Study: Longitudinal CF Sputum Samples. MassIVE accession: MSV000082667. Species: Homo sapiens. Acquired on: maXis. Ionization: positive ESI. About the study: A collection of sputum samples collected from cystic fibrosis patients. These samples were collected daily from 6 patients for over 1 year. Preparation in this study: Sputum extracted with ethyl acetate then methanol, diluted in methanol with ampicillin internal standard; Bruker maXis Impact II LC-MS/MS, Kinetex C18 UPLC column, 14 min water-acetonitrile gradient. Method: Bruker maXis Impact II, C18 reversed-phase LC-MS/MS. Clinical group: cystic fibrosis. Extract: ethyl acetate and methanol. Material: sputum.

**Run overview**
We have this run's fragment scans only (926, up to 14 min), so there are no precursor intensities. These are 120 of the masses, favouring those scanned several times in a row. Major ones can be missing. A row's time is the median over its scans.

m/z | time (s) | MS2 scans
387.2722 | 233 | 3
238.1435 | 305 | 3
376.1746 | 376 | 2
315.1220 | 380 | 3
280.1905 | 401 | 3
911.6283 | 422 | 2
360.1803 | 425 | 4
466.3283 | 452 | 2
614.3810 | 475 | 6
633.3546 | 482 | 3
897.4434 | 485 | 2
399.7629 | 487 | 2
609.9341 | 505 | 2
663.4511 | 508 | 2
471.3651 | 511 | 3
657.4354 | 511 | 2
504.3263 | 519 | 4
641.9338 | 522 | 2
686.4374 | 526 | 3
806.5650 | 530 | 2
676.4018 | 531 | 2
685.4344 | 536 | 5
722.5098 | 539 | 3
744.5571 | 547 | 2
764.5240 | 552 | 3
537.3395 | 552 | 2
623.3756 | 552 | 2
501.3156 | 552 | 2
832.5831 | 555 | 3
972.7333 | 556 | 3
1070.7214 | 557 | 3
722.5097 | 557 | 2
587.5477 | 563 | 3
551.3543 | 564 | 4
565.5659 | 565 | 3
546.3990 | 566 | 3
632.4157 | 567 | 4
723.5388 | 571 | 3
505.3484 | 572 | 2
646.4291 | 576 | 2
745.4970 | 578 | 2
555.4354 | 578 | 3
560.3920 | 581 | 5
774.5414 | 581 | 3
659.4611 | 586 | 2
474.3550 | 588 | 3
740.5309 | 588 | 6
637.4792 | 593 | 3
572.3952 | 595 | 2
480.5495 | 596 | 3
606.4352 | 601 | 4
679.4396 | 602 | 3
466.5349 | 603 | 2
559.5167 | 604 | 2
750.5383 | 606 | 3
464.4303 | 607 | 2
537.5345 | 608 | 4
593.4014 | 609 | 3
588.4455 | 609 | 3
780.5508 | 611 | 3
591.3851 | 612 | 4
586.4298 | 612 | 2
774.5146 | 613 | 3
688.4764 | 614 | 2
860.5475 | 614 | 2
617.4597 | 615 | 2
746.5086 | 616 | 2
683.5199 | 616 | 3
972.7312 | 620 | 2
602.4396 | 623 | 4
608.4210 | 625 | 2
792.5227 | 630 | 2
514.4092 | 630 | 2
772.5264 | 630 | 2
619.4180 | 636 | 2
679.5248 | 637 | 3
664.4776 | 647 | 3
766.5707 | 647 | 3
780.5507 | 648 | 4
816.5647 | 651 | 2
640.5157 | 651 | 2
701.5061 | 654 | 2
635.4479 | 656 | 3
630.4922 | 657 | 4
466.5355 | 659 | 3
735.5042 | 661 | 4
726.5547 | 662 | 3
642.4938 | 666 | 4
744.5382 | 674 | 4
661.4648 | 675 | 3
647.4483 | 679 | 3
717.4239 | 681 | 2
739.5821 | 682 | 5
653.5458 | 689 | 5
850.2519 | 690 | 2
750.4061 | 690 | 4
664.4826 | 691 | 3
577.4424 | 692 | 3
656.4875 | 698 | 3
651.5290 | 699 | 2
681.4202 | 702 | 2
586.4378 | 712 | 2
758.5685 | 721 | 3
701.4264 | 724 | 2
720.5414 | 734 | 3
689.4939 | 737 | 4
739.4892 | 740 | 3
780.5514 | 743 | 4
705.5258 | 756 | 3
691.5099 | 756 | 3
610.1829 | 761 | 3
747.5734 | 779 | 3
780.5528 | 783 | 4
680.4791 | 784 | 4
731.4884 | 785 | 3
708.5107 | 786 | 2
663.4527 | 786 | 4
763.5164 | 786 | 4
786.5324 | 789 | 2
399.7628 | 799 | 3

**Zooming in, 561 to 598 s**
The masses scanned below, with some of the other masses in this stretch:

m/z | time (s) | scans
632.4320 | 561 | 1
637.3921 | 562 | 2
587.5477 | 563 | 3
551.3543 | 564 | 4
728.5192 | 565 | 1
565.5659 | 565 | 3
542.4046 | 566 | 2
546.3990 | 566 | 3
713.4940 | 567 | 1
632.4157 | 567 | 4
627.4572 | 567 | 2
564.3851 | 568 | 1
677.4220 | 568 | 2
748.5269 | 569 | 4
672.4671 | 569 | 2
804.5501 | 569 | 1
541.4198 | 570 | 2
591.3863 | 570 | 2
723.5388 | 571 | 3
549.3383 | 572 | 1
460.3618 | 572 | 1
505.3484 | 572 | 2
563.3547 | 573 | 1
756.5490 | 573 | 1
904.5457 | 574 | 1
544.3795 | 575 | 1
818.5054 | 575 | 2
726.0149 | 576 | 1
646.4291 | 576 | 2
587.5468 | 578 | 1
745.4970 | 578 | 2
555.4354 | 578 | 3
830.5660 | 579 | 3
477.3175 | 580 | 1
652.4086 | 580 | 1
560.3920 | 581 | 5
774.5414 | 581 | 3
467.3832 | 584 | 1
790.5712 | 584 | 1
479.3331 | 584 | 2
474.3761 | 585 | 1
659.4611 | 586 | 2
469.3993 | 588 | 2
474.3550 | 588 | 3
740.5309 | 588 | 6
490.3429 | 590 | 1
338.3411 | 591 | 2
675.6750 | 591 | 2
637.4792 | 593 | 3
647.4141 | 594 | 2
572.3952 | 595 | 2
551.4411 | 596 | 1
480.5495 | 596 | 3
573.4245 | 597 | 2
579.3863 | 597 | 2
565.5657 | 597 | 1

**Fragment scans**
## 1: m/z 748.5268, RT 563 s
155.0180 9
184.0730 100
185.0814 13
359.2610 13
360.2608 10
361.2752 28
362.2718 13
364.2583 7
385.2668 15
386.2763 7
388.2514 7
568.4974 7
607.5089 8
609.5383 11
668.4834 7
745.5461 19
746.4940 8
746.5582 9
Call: Best ion formula, uncertain: C43H75NO7P+. (p = 0.84). Class: Glycerophospholipids.
Peak formulas, by exact mass: 607.5089: C41H67O3+ loss of C2H8NO4P; 364.2583: C18H39NO4P+; 185.0814: C9H13O4+; 184.0730: C5H15NO4P+

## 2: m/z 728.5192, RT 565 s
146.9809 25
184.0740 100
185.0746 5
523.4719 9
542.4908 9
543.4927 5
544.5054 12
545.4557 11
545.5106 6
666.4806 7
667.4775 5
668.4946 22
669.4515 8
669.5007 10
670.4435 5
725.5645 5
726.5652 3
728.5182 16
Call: Best ion formula, uncertain: C38H76NNaO8P+. (p = 0.75). Class: Glycerophospholipids.
Peak formulas, by exact mass: 728.5182: C38H76NNaO8P+ precursor; 670.4435: C34H66NNaO8P+ loss of C4H10; 668.4946: C36H72NNaO6P+ loss of C2H4O2; 545.5106: C33H69O5+ loss of C5H7NNaO3P; 146.9809: C2H5NaO4P+

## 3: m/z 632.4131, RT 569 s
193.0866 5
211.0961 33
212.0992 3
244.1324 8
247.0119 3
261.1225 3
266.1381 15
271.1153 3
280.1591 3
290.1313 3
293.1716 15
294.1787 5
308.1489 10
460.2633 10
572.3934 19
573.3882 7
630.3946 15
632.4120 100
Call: Mass differences fit C2H4O2 to 572.3934. No confident formula. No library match.

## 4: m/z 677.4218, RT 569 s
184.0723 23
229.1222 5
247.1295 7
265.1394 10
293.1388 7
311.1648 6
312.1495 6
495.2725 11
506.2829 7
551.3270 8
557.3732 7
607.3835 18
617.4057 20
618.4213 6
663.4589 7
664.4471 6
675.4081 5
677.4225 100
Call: No confident formula. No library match.

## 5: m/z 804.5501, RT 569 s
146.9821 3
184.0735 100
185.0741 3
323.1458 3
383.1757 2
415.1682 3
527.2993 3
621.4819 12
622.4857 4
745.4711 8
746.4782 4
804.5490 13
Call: Ion formula C44H80NNaO8P+; adduct and structure open. (p = 0.98). Class: Glycerophospholipids.
Peak formulas, by exact mass: 804.5490: C44H80NNaO8P+ precursor; 745.4711: C41H71NaO8P+ loss of C3H9N

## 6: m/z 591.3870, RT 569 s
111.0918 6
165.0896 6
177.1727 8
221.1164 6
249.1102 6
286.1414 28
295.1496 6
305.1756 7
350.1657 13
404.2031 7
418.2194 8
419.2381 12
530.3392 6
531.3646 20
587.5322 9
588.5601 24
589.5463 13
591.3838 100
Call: Mass differences fit C2H4O2 to 531.3646. Fragments with one fitting formula: 111.0918 C6H11N2+. No confident formula. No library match.

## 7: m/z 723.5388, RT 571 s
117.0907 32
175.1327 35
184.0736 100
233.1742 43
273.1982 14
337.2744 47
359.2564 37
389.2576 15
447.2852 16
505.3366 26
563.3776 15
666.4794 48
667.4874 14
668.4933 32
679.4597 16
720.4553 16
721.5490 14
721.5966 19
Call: Best ion formula, uncertain: C39H77N2NaO6P+. The call may need more than this one scan. (p = 0.64).
Peak formulas, by exact mass: 666.4794: C36H70NNaO6P+ loss of C3H7N; 563.3776: C31H57NaO5P+ loss of C8H20N2O; 175.1327: C9H19O3+; 117.0907: C6H13O2+

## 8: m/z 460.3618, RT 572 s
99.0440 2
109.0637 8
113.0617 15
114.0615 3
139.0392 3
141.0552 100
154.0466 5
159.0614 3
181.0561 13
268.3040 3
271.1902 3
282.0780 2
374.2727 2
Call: Best ion formula, uncertain: C25H50NO6+. (p = 0.57).
Peak formulas, by exact mass: 141.0552: C7H9O3+; 109.0637: C7H9O+

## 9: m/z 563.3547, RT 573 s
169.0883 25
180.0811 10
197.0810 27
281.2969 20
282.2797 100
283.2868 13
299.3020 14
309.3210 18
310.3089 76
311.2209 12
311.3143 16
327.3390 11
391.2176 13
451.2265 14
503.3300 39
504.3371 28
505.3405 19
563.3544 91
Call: Mass differences fit C2H4O2 to 503.3300. No confident formula. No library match.

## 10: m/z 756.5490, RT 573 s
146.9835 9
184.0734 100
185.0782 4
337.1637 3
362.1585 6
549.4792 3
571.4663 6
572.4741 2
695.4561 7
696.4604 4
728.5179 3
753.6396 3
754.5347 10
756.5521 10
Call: C42H79NO8P+; most likely C42H78NO8P as [M+H]+. No structure assigned. (p = 0.82). Class: Glycerophospholipids.
Peak formulas, by exact mass: 756.5521: C42H79NO8P+ precursor; 571.4663: C37H63O4+; 184.0734: C5H15NO4P+; 146.9835: C4H4O4P+

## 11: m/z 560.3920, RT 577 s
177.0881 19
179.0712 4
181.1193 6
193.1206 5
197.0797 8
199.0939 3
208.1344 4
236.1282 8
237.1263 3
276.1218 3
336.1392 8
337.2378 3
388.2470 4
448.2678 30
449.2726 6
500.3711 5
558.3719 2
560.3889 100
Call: C31H55NNaO6+; most likely C31H55NO6 as [M+Na]+. No structure assigned. A better scan would help confirm this. (p = 0.70).
Peak formulas, by exact mass: 560.3889: C31H55NNaO6+ precursor; 448.2678: C23H39NNaO6+ loss of C8H16; 388.2470: C21H35NNaO4+ loss of C10H20O2; 337.2378: C20H33O4+; 336.1392: C15H23NNaO6+; 236.1282: C13H18NO3+; 208.1344: C12H18NO2+; 199.0939: C8H16NaO4+; 181.1193: C9H18NaO2+; 179.0712: C10H11O3+; 177.0881: C9H14NaO2+

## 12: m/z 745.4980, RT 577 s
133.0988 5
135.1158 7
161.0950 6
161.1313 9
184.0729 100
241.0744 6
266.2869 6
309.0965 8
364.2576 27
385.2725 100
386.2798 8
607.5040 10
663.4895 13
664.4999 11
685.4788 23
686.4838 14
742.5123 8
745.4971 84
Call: Mass differences fit C2H4O2 to 685.4788. Candidate ion formulas, none certain: C38H75NaO10P+, score 0.32. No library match.

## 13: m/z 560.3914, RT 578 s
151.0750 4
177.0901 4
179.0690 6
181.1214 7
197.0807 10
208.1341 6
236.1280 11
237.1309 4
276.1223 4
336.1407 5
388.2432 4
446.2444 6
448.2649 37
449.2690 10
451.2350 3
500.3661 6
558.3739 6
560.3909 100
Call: Best ion formula, uncertain: C31H55NNaO6+. A better scan would help confirm this. (p = 0.69).
Peak formulas, by exact mass: 560.3909: C31H55NNaO6+ precursor; 500.3661: C29H51NNaO4+ loss of C2H4O2; 448.2649: C23H39NNaO6+ loss of C8H16; 388.2432: C21H35NNaO4+ loss of C10H20O2; 336.1407: C15H23NNaO6+; 236.1280: C13H18NO3+; 208.1341: C12H18NO2+; 197.0807: C10H13O4+; 181.1214: C11H17O2+; 177.0901: C11H13O2+; 151.0750: C9H11O2+

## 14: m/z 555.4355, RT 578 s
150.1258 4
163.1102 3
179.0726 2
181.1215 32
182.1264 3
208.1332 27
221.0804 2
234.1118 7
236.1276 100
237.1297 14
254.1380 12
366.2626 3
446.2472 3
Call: Appears at about the same time as scan 11, and together they fit one molecule, C31H55NO6, as [M+Na]+ there and [M+NH4]+ here. So this ion is probably C31H59N2O6+.
Peak formulas, by exact mass: 254.1380: C13H20NO4+; 236.1276: C13H18NO3+; 234.1118: C13H16NO3+; 208.1332: C12H18NO2+; 181.1215: C11H17O2+

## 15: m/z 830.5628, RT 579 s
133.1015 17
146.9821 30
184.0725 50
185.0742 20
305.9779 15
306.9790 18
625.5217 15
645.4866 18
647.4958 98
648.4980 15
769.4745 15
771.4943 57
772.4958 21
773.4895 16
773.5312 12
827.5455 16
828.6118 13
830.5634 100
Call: Best ion formula, uncertain: C48H81NO8P+. A better scan would help confirm this. (p = 0.74).
Peak formulas, by exact mass: 830.5634: C48H81NO8P+ precursor; 771.4943: C45H72O8P+ loss of C3H9N; 625.5217: C41H69O4+; 184.0725: C5H15NO4P+; 133.1015: C10H13+

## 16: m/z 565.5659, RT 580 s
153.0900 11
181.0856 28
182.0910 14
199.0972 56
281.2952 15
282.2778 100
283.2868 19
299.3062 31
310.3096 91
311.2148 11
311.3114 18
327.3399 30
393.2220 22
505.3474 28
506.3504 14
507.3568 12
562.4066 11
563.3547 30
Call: Best ion formula, uncertain: C36H73N2O2+.

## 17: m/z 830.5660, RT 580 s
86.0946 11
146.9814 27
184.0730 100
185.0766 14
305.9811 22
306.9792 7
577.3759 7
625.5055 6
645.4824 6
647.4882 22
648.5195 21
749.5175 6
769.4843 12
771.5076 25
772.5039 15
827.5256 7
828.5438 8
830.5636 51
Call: Best ion formula, uncertain: C48H81NO8P+. (p = 0.75). Class: Glycerophospholipids.
Peak formulas, by exact mass: 830.5636: C48H81NO8P+ precursor; 184.0730: C5H15NO4P+

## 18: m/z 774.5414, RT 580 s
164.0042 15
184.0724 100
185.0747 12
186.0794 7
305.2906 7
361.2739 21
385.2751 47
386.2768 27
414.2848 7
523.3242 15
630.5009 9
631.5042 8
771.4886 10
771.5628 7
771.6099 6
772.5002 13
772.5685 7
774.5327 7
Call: Best ion formula, uncertain: C45H77NO7P+. (p = 0.75). Class: Glycerophospholipids.
Peak formulas, by exact mass: 774.5327: C45H77NO7P+ precursor; 630.5009: C39H69NO3P+ loss of C6H8O4; 361.2739: C23H37O3+; 184.0724: C5H15NO4P+

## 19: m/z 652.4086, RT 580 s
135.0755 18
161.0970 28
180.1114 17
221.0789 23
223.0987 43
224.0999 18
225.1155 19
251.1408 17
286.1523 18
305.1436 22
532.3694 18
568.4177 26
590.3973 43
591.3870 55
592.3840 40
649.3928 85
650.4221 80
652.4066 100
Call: Mass differences fit C2H4O2 to 592.3840. No confident formula. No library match.

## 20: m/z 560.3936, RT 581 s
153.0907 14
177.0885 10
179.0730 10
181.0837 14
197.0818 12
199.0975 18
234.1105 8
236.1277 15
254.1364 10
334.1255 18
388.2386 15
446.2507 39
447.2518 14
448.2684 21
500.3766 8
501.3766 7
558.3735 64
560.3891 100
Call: Best ion formula, uncertain: C31H55NNaO6+. A better scan would help confirm this. (p = 0.81).
Peak formulas, by exact mass: 560.3891: C31H55NNaO6+ precursor; 500.3766: C31H50NO4+; 448.2684: C23H39NNaO6+ loss of C8H16; 446.2507: C23H37NNaO6+ loss of C8H18; 334.1255: C15H21NNaO6+; 236.1277: C13H18NO3+; 199.0975: C10H15O4+; 197.0818: C10H13O4+; 181.0837: C8H14NaO3+; 177.0885: C9H14NaO2+; 153.0907: C9H13O2+

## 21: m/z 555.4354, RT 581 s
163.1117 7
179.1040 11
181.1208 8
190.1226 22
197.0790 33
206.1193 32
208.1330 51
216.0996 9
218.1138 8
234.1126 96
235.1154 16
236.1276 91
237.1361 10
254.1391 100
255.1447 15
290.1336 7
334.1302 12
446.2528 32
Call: Appears at about the same time as scan 11, and together they fit one molecule, C31H55NO6, as [M+Na]+ there and [M+NH4]+ here. That would make the ion C31H59N2O6+.
Peak formulas, by exact mass: 254.1391: C13H20NO4+; 237.1361: C16H17N2+; 236.1276: C13H18NO3+; 234.1126: C13H16NO3+; 216.0996: C13H14NO2+; 208.1330: C12H18NO2+; 197.0790: C10H13O4+; 190.1226: C12H16NO+; 181.1208: C11H17O2+; 163.1117: C11H15O+

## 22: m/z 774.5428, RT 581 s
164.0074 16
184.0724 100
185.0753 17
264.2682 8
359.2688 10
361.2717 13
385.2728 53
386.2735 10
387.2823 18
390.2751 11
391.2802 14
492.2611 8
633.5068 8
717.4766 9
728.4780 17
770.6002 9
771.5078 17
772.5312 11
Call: Best ion formula, uncertain: C45H77NO7P+.
Peak formulas, by exact mass: 391.2802: C24H39O4+; 361.2717: C23H37O3+; 359.2688: C20H40O3P+; 264.2682: C18H34N+; 184.0724: C5H15NO4P+

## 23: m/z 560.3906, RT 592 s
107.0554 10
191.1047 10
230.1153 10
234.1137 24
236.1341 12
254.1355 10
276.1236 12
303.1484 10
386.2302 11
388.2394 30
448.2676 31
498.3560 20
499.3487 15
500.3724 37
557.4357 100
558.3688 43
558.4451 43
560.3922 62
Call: Best ion formula, uncertain: C31H55NNaO6+. A better scan would help confirm this.

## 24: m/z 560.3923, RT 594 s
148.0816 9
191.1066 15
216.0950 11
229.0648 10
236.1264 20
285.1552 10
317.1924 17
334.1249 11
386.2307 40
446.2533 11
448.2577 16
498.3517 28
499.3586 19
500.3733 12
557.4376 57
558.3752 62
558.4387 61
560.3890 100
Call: Best ion formula, uncertain: C31H55NNaO6+. A better scan would help confirm this.

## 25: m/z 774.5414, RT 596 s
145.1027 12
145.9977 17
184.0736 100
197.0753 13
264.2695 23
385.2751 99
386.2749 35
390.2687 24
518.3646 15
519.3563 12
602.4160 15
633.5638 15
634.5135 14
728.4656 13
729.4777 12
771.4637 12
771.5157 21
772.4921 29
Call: Best ion formula, uncertain: C45H77NO7P+. (p = 0.75). Class: Glycerophospholipids.
Peak formulas, by exact mass: 729.4777: C43H70O7P+ loss of C2H7N; 633.5638: C44H73O2+ loss of CH4NO5P; 602.4160: C32H61NO7P+ loss of C13H16; 519.3563: C31H52O4P+; 264.2695: C18H34N+

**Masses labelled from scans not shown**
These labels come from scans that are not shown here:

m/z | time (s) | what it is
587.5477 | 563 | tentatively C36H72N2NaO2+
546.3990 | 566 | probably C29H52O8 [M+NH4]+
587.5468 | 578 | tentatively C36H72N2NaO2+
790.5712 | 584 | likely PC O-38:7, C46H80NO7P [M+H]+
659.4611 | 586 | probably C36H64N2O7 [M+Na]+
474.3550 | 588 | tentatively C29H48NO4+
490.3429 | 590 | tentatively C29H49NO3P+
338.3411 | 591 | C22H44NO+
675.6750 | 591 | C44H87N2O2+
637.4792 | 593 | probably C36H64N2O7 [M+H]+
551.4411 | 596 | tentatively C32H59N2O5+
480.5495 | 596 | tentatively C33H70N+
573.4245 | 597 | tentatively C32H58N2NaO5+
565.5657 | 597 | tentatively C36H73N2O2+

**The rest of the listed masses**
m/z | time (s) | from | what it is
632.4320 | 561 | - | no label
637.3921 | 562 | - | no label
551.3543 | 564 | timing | probably [M+Na]+ of the molecule that gives 546.3990 (C29H52O8)
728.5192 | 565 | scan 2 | tentatively C38H76NNaO8P+
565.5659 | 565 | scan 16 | tentatively C36H73N2O2+
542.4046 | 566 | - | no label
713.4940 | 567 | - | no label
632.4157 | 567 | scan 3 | no label
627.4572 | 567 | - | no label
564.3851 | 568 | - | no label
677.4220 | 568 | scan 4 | no label
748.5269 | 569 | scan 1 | tentatively C43H75NO7P+
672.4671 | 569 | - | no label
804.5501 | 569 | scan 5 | C44H80NNaO8P+
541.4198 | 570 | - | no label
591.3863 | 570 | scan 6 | no label
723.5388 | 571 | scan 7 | tentatively C39H77N2NaO6P+
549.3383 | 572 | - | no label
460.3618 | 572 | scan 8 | tentatively C25H50NO6+
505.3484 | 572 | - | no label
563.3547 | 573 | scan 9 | no label
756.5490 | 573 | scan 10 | probably C42H78NO8P [M+H]+
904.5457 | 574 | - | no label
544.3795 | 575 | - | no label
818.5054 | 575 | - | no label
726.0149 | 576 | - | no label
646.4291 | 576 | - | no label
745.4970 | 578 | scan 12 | no label
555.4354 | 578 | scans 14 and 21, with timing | probably [M+NH4]+ of the molecule that gives 560.3920 (C31H55NO6)
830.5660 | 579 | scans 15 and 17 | tentatively C48H81NO8P+
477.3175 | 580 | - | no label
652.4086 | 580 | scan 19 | no label
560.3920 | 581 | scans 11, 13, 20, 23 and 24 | probably C31H55NO6 [M+Na]+
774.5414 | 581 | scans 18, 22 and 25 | tentatively C45H77NO7P+
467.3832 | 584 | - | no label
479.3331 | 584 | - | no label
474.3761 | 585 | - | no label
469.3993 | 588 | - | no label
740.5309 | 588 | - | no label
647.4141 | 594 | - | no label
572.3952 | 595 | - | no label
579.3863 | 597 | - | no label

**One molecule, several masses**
- At 566 s, 2 masses probably come from one molecule, C29H52O8: 546.3990 [M+NH4]+ and 551.3543 [M+Na]+.
- At 581 s, 2 masses probably come from one molecule, C31H55NO6: 560.3920 [M+Na]+ and 555.4354 [M+NH4]+.